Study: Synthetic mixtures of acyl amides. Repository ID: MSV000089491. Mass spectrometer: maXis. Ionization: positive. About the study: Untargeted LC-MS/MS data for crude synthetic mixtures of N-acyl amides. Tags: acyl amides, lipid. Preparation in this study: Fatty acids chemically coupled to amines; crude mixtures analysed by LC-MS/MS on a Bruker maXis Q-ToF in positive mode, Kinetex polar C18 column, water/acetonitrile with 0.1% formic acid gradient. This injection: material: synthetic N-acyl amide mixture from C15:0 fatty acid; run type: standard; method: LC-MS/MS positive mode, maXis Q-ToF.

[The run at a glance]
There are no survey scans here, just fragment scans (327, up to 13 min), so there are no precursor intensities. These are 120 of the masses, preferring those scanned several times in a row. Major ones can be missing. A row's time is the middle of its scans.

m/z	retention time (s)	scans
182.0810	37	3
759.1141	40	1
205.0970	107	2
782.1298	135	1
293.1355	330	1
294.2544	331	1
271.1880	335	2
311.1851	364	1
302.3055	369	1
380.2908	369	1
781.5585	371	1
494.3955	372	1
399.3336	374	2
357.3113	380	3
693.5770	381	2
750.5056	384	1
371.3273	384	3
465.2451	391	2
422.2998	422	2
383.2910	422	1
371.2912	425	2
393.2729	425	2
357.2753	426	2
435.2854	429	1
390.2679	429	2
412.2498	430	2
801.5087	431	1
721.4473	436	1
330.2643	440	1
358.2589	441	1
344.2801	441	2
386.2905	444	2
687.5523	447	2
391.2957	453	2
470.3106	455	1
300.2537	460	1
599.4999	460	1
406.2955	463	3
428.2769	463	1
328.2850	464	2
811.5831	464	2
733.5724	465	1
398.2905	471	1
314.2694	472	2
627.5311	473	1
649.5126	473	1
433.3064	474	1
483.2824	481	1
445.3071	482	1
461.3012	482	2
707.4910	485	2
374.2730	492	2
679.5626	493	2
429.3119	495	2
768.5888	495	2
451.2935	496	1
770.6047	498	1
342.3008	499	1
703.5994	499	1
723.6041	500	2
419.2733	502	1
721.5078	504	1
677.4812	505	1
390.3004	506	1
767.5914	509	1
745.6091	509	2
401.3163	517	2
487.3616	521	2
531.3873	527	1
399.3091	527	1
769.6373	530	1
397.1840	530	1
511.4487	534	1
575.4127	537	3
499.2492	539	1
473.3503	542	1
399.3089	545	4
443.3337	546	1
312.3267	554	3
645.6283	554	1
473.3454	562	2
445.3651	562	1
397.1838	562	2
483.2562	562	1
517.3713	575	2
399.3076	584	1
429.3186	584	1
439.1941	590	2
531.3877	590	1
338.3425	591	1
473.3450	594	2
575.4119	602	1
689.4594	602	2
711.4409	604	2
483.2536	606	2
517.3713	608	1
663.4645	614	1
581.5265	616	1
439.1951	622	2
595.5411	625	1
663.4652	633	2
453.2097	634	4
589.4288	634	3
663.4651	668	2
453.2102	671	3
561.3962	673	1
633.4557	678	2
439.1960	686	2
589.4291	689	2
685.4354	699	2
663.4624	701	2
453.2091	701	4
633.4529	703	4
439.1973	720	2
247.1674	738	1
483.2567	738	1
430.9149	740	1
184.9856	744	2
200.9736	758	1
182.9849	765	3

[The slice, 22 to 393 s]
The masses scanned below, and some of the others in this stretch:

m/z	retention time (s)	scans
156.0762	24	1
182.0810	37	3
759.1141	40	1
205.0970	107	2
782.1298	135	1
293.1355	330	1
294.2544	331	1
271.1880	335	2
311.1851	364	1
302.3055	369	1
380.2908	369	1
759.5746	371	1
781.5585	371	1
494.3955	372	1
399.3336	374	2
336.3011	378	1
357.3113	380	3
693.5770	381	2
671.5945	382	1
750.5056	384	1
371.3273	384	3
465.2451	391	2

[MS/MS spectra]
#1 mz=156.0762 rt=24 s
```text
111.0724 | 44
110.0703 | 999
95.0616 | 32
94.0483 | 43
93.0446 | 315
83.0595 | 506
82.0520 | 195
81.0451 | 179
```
C6H9N3O2, seen as [M+H]+; assigned to histidine, NC(Cc1c[nH]cn1)C(=O)O. Confidence 0.93. Class: Carboxylic acids and derivatives.
Chance of each structure for C6H9N3O2 [M+H]+:
histidine, NC(Cc1c[nH]cn1)C(=O)O 0.93
other 0.07
Peaks:
110.0703 C5H8N3+ histidine immonium
93.0446 C5H5N2+ (loss of CH5NO2)
83.0595 C4H7N2+ from *Cc1c[nH]cn1
81.0451 C4H5N2+ from *Cc1c[nH]cn1

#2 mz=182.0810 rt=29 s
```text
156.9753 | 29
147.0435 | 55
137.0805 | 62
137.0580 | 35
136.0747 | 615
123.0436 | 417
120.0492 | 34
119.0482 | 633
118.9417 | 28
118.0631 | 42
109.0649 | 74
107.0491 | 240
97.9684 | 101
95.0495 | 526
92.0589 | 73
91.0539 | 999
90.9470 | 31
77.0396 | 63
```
[M+H]+ of Tyrosine (C9H11NO3); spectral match. NC(Cc1ccc(O)cc1)C(=O)O Regioisomers cannot be ruled out by MS2.
Peaks:
136.0747 C8H10NO+ tyrosine immonium
119.0482 C8H7O+ (loss of CH5NO2)
107.0491 C7H7O+ hydroxybenzyl
95.0495 C6H7O+ from *c1ccc(O)cc1
91.0539 C7H7+ benzyl/tropylium

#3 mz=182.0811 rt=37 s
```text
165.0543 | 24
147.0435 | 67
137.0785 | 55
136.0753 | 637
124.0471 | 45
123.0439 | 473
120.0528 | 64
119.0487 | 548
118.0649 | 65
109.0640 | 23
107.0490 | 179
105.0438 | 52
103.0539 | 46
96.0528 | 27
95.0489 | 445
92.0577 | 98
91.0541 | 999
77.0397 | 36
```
Neutral formula C9H11NO3 ([M+H]+); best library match Tyrosine, SMILES C(=O)(O)C(N)Cc1ccc(O)cc1. Belongs to Organic acids and derivatives / Carboxylic acids and derivatives.
Peaks:
165.0543 C9H9O3+ (loss of NH3)
147.0435 C9H7O2+ (loss of H2O + NH3)
136.0753 C8H10NO+ tyrosine immonium
119.0487 C8H7O+ (loss of CH5NO2)
118.0649 C8H8N+ (loss of CH2O2 + H2O)
109.0640 C7H9O+ from *Cc1ccc(O)cc1
107.0490 C7H7O+ hydroxybenzyl
103.0539 C8H7+ (loss of CH5NO3)
95.0489 C6H7O+ from *c1ccc(O)cc1
91.0541 C7H7+ benzyl/tropylium

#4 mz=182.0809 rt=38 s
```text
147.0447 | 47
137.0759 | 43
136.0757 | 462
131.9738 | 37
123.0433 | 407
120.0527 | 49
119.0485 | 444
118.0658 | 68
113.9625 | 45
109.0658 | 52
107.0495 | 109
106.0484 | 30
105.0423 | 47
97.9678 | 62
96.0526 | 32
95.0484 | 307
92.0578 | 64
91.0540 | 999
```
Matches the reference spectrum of Tyrosine. Formula C9H11NO3, ion [M+H]+, structure NC(Cc1ccc(O)cc1)C(=O)O. Class: Carboxylic acids and derivatives.
Peaks:
147.0447 C9H7O2+ (loss of H2O + NH3)
136.0757 C8H10NO+ tyrosine immonium
119.0485 C8H7O+ (loss of CH5NO2)
118.0658 C8H8N+ (loss of CH2O2 + H2O)
107.0495 C7H7O+ hydroxybenzyl
95.0484 C6H7O+ from *c1ccc(O)cc1
91.0540 C7H7+ benzyl/tropylium

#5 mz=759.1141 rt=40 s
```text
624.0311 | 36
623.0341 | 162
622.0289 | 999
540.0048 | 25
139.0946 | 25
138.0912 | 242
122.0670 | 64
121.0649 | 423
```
Low-mass fragments fit 138.0912 C8H12NO+, 121.0649 C8H9O+. Formula: undetermined. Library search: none.

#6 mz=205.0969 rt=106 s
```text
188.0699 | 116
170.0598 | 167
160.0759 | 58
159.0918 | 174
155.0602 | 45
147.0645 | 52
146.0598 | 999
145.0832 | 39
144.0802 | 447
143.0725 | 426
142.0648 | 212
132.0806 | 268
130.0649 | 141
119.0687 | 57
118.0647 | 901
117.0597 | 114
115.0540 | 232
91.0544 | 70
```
Putatively Tryptophan (C11H12N2O2, [M+H]+): O=C(O)C(N)Cc1c[nH]c2ccccc12.
Peaks:
188.0699 C11H10NO2+ (loss of NH3)
170.0598 C11H8NO+ (loss of H2O + NH3)
159.0918 C10H11N2+ tryptophan immonium
146.0598 C9H8NO+ (loss of C2H5NO)
144.0802 C10H10N+ (loss of CH3NO2)
143.0725 C10H9N+•
142.0648 C10H8N+ (loss of CH5NO2)
132.0806 C9H10N+ from *Cc1c[nH]c2ccccc12
130.0649 C9H8N+ indolylmethyl (quinolinium)
118.0647 C8H8N+ from *c1c[nH]c2ccccc12
115.0540 C9H7+ (loss of C2H6N2O2)
91.0544 C7H7+

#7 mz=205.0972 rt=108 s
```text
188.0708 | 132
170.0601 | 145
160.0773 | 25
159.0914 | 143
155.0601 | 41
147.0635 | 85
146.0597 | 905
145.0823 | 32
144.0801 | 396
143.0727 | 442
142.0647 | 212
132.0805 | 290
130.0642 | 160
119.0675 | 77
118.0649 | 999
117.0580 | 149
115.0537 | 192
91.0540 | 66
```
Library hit: Tryptophan; C11H12N2O2; [M+H]+; NC(Cc1c[nH]c2ccccc12)C(=O)O.
Peaks:
188.0708 C11H10NO2+ (loss of NH3)
170.0601 C11H8NO+ (loss of H2O + NH3)
159.0914 C10H11N2+ tryptophan immonium
146.0597 C9H8NO+ (loss of C2H5NO)
144.0801 C10H10N+ (loss of CH3NO2)
143.0727 C10H9N+•
142.0647 C10H8N+ (loss of CH5NO2)
132.0805 C9H10N+ from *Cc1c[nH]c2ccccc12
130.0642 C9H8N+ indolylmethyl (quinolinium)
118.0649 C8H8N+ from *c1c[nH]c2ccccc12
117.0580 C8H7N+•
115.0537 C9H7+ (loss of C2H6N2O2)
91.0540 C7H7+

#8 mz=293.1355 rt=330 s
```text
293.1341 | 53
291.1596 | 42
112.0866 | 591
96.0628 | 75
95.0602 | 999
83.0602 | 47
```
Low-mass fragments fit 112.0866 C5H10N3+, 95.0602 C5H7N2+. Formula: undetermined. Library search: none.

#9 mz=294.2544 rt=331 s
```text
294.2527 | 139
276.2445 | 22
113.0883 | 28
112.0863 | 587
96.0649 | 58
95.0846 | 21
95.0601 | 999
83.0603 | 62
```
Likely formula C17H31N3O ([M+H]+, ion C17H32N3O+). Confidence 0.98. Class: Fatty Acyls.
Peaks:
294.2527 precursor
112.0863 C5H10N3+
95.0601 C5H7N2+
83.0603 C4H7N2+

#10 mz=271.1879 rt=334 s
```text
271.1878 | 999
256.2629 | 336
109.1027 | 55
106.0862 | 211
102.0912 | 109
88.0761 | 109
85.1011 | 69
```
Low-mass fragments fit 106.0862 C4H12NO2+, 85.1011 C6H13+. Formula: undetermined. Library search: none.

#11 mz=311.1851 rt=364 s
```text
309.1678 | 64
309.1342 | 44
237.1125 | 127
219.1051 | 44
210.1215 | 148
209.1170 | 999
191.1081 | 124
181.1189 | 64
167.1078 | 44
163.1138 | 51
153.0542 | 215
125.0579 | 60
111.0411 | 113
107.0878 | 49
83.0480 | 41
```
Low-mass fragments fit 153.0542 C8H9O3+. Formula: undetermined. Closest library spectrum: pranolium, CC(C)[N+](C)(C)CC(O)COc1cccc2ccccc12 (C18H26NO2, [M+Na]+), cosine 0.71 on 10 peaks; too weak to name it.

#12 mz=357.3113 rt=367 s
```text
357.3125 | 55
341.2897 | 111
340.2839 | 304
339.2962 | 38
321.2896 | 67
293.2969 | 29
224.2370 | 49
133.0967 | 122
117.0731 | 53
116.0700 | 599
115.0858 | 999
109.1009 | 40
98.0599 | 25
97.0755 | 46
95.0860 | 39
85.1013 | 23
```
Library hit: 2,5-diaminopentanoic acid pentadecanoic acid; C20H40N2O3; [M+H]+; CCCCCCCCCCCCCCC(=O)NC(CCCN)C(=O)O. Chain isomers are possible.
Peaks:
357.3125 precursor
340.2839 C20H38NO3+ (loss of NH3)
133.0967 C5H13N2O2+
116.0700 C5H10NO2+
115.0858 C5H11N2O+
109.1009 C8H13+
98.0599 C5H8NO+
97.0755 C5H9N2+
95.0860 C7H11+
85.1013 C6H13+

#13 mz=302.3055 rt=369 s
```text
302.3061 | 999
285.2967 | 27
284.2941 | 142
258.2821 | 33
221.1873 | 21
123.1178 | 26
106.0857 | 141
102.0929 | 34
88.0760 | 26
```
Ion formula C18H40NO2+; adduct and structure open. Confidence 1.00.
Peaks:
302.3061 precursor
284.2941 C18H38NO+ (loss of H2O)

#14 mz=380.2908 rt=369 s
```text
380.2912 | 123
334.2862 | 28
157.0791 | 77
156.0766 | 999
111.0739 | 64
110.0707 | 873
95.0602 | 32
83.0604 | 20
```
Ion formula C21H38N3O3+; adduct and structure open. Confidence 1.00. Class: Carboxylic acids and derivatives.
Peaks:
380.2912 precursor
156.0766 C6H10N3O2+
110.0707 C5H8N3+

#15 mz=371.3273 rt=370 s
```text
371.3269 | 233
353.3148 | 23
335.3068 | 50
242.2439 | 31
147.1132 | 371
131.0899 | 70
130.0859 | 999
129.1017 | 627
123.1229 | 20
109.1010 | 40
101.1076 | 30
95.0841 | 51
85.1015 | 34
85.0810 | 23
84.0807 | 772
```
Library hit: CCCCCCCCCCCCCCC(=O)NC(CCCCN)C(=O)O; C21H42N2O3; [M+H]+. Chain isomers are possible.
Peaks:
371.3269 precursor
353.3148 C21H41N2O2+ (loss of H2O)
147.1132 C6H15N2O2+
130.0859 C6H12NO2+
129.1017 C6H13N2O+
109.1010 C8H13+
101.1076 C5H13N2+
85.1015 C6H13+
84.0807 C5H10N+

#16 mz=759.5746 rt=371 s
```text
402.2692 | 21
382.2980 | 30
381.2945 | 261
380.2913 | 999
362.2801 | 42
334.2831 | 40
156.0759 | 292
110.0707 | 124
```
Likely formula C21H37N3O3 ([2M+H]+, ion C42H75N6O6+). Confidence 0.85. Class: Carboxylic acids and derivatives. This ion alone may not settle the call.
Peaks:
362.2801 C21H36N3O2+
156.0759 C6H10N3O2+
110.0707 C5H8N3+

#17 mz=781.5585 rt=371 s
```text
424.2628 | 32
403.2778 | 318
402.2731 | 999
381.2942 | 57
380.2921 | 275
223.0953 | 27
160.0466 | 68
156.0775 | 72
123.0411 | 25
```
Appears at about the same time as scan 16, and the two masses fit one molecule, C21H37N3O3, as [2M+H]+ there and [2M+Na]+ here. The ion is then C42H74N6NaO6+.
Peaks:
380.2921 C24H39NNaO+
156.0775 C9H11NNa+

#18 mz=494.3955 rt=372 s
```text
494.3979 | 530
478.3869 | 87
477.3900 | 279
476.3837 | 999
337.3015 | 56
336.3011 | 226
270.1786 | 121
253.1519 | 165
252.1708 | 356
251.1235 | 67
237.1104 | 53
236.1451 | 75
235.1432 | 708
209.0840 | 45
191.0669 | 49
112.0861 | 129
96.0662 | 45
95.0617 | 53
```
Losses from the precursor: H2O to 476.3837. Tentative formulas, best first: C28H52N3O4+, score 0.79. Top candidate: [M+H]+ of C28H51N3O4. Assuming C28H52N3O4+: assigned product ions: 476.3837 C28H50N3O3+, 252.1708 C13H22N3O2+, 235.1432 C13H19N2O2+, 112.0861 C5H10N3+. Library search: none.

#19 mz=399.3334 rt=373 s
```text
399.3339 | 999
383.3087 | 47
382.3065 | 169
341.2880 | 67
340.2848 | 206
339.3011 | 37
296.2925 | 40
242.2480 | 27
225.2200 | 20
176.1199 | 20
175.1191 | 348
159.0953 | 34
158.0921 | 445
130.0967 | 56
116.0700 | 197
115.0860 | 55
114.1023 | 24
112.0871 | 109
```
Likely formula C21H42N4O3 ([M+H]+, ion C21H43N4O3+). Confidence 1.00. Class: Carboxylic acids and derivatives.
Peaks:
399.3339 precursor
382.3065 C21H40N3O3+ (loss of NH3)
340.2848 C20H38NO3+ (loss of CH5N3)
242.2480 C15H32NO+
225.2200 C15H29O+
175.1191 C6H15N4O2+
158.0921 C6H12N3O2+
130.0967 C5H12N3O+
116.0700 C5H10NO2+
115.0860 C5H11N2O+
114.1023 C5H12N3+
112.0871 C5H10N3+

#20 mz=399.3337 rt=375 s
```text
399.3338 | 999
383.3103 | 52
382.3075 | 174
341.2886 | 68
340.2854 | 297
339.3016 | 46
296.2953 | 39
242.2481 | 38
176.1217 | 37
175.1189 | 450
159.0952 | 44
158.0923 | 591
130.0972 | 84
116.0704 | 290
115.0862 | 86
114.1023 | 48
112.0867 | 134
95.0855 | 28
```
Likely formula C21H42N4O3 ([M+H]+, ion C21H43N4O3+). Confidence 0.99. Class: Carboxylic acids and derivatives.
Peaks:
399.3338 precursor
242.2481 C15H32NO+
175.1189 C6H15N4O2+
158.0923 C6H12N3O2+
130.0972 C5H12N3O+
116.0704 C5H10NO2+
115.0862 C5H11N2O+
114.1023 C5H12N3+
112.0867 C5H10N3+
95.0855 C7H11+

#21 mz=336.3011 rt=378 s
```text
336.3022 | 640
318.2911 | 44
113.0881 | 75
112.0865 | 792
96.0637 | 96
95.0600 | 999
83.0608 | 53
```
[M+H]+, C20H37N3O, CCCCCCCCCCCCCCC(=O)NCCc1ncc[nH]1, histamine-C15:0 [level 2] Could also be CCCCCCCCCCCCCCC(=O)NCCc1c[nH]cn1.
Peaks:
336.3022 precursor
112.0865 C5H10N3+
95.0600 C5H7N2+
83.0608 C4H7N2+

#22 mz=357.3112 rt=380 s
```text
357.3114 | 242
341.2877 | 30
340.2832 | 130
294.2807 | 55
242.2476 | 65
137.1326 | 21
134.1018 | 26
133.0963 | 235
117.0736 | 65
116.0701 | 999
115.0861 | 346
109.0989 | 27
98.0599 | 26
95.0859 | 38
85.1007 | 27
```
[M+H]+ of 2,5-diaminopentanoic acid pentadecanoic acid (C20H40N2O3); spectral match. CCCCCCCCCCCCCCC(=O)NC(CCCN)C(=O)O The spectrum does not place double bonds or branches.
Peaks:
357.3114 precursor
340.2832 C20H38NO3+ (loss of NH3)
242.2476 C15H32NO+
137.1326 C10H17+
133.0963 C5H13N2O2+
116.0701 C5H10NO2+
115.0861 C5H11N2O+
98.0599 C5H8NO+
95.0859 C7H11+
85.1007 C6H13+

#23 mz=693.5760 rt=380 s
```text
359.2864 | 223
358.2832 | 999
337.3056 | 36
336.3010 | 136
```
Appears at about the same time as scan 21, and together they fit one molecule, C20H37N3O, as [M+H]+ there and [2M+Na]+ here. So this ion is probably C40H74N6NaO2+.
Peaks:
336.3010 C20H38N3O+

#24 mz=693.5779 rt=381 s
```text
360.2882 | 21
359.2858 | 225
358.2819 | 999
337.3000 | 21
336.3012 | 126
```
Appears at about the same time as scan 21, and the two masses fit one molecule, C20H37N3O, as [M+H]+ there and [2M+Na]+ here. That would make the ion C40H74N6NaO2+.
Peaks:
358.2819 C20H37N3NaO+

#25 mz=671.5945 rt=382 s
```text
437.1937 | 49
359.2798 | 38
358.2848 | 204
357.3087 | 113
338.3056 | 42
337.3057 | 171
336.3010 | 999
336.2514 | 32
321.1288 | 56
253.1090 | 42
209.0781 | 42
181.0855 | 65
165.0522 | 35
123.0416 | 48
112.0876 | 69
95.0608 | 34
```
Elutes with scan 21, and the two masses fit one molecule, C20H37N3O, as [M+H]+ there and [2M+H]+ here. The ion is then C40H75N6O2+.
Peaks:
358.2848 C22H36N3O+
336.3010 C20H38N3O+

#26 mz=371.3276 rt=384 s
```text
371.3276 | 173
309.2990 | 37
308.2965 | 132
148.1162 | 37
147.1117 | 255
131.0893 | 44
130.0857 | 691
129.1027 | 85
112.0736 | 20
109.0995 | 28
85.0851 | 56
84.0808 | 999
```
Ion formula C21H43N2O3+; adduct and structure open. Confidence 1.00. Class: Carboxylic acids and derivatives.
Peaks:
371.3276 precursor
147.1117 C6H15N2O2+
130.0857 C6H12NO2+
129.1027 C6H13N2O+
84.0808 C5H10N+

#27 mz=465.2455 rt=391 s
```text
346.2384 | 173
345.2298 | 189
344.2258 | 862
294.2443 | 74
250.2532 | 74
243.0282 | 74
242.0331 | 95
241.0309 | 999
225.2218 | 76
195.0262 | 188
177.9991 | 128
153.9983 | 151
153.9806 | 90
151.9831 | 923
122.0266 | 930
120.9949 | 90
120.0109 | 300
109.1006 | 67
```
Likely formula C21H40N2O5S2 ([M+H]+, ion C21H41N2O5S2+). Confidence 0.97. Class: Carboxylic acids and derivatives.
Chance of each structure for C21H40N2O5S2 [M+H]+:
CCCCCCCCCCCCCCC(=O)NC(CSSCC(N)C(=O)O)C(=O)O 0.45
other 0.55
Peaks:
250.2532 C17H32N+
195.0262 C13H7S+
177.9991 C5H8NO2S2+
153.9983 C3H8NO2S2+
153.9806 C2H4NO5S+
151.9831 C3H6NO2S2+
122.0266 C3H8NO2S+
120.9949 C3H5O3S+
120.0109 C3H6NO2S+
109.1006 C8H13+

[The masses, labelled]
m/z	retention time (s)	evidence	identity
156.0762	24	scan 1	histidine, C6H9N3O2 [M+H]+
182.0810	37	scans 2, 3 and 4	putatively Tyrosine, C9H11NO3 [M+H]+
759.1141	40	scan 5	not assigned
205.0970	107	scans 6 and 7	putatively Tryptophan, C11H12N2O2 [M+H]+
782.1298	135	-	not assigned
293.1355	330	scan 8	not assigned
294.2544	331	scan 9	probably C17H31N3O [M+H]+
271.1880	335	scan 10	not assigned
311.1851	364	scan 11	not assigned
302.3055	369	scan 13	C18H40NO2+
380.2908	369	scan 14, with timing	probably [M+H]+ of the molecule that gives 759.5746 (C21H37N3O3)
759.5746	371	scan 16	probably C21H37N3O3 [2M+H]+
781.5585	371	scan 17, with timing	probably [2M+Na]+ of the molecule that gives 759.5746 (C21H37N3O3)
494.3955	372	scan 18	not assigned
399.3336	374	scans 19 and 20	probably C21H42N4O3 [M+H]+
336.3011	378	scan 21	putatively histamine-C15:0 or an isomer, C20H37N3O [M+H]+
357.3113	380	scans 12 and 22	putatively 2,5-diaminopentanoic acid pentadecanoic acid or an isomer, C20H40N2O3 [M+H]+
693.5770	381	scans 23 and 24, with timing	probably [2M+Na]+ of the molecule that gives 336.3011 (putatively histamine-C15:0 or an isomer)
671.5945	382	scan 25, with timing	probably [2M+H]+ of the molecule that gives 336.3011 (putatively histamine-C15:0 or an isomer)
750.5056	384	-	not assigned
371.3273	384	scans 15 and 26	putatively CCCCCCCCCCCCCCC(=O)NC(CCCCN)C(=O)O or an isomer, C21H42N2O3 [M+H]+
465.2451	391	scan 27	probably C21H40N2O5S2 [M+H]+

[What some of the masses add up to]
- At 371 s, 3 masses probably come from one molecule, C21H37N3O3: 759.5746 [2M+H]+, 380.2908 [M+H]+ and 781.5585 [2M+Na]+.
- At 378 s, 3 masses probably come from one molecule, putatively histamine-C15:0 or an isomer (C20H37N3O): 336.3011 [M+H]+, 671.5945 [2M+H]+ and 693.5770 [2M+Na]+.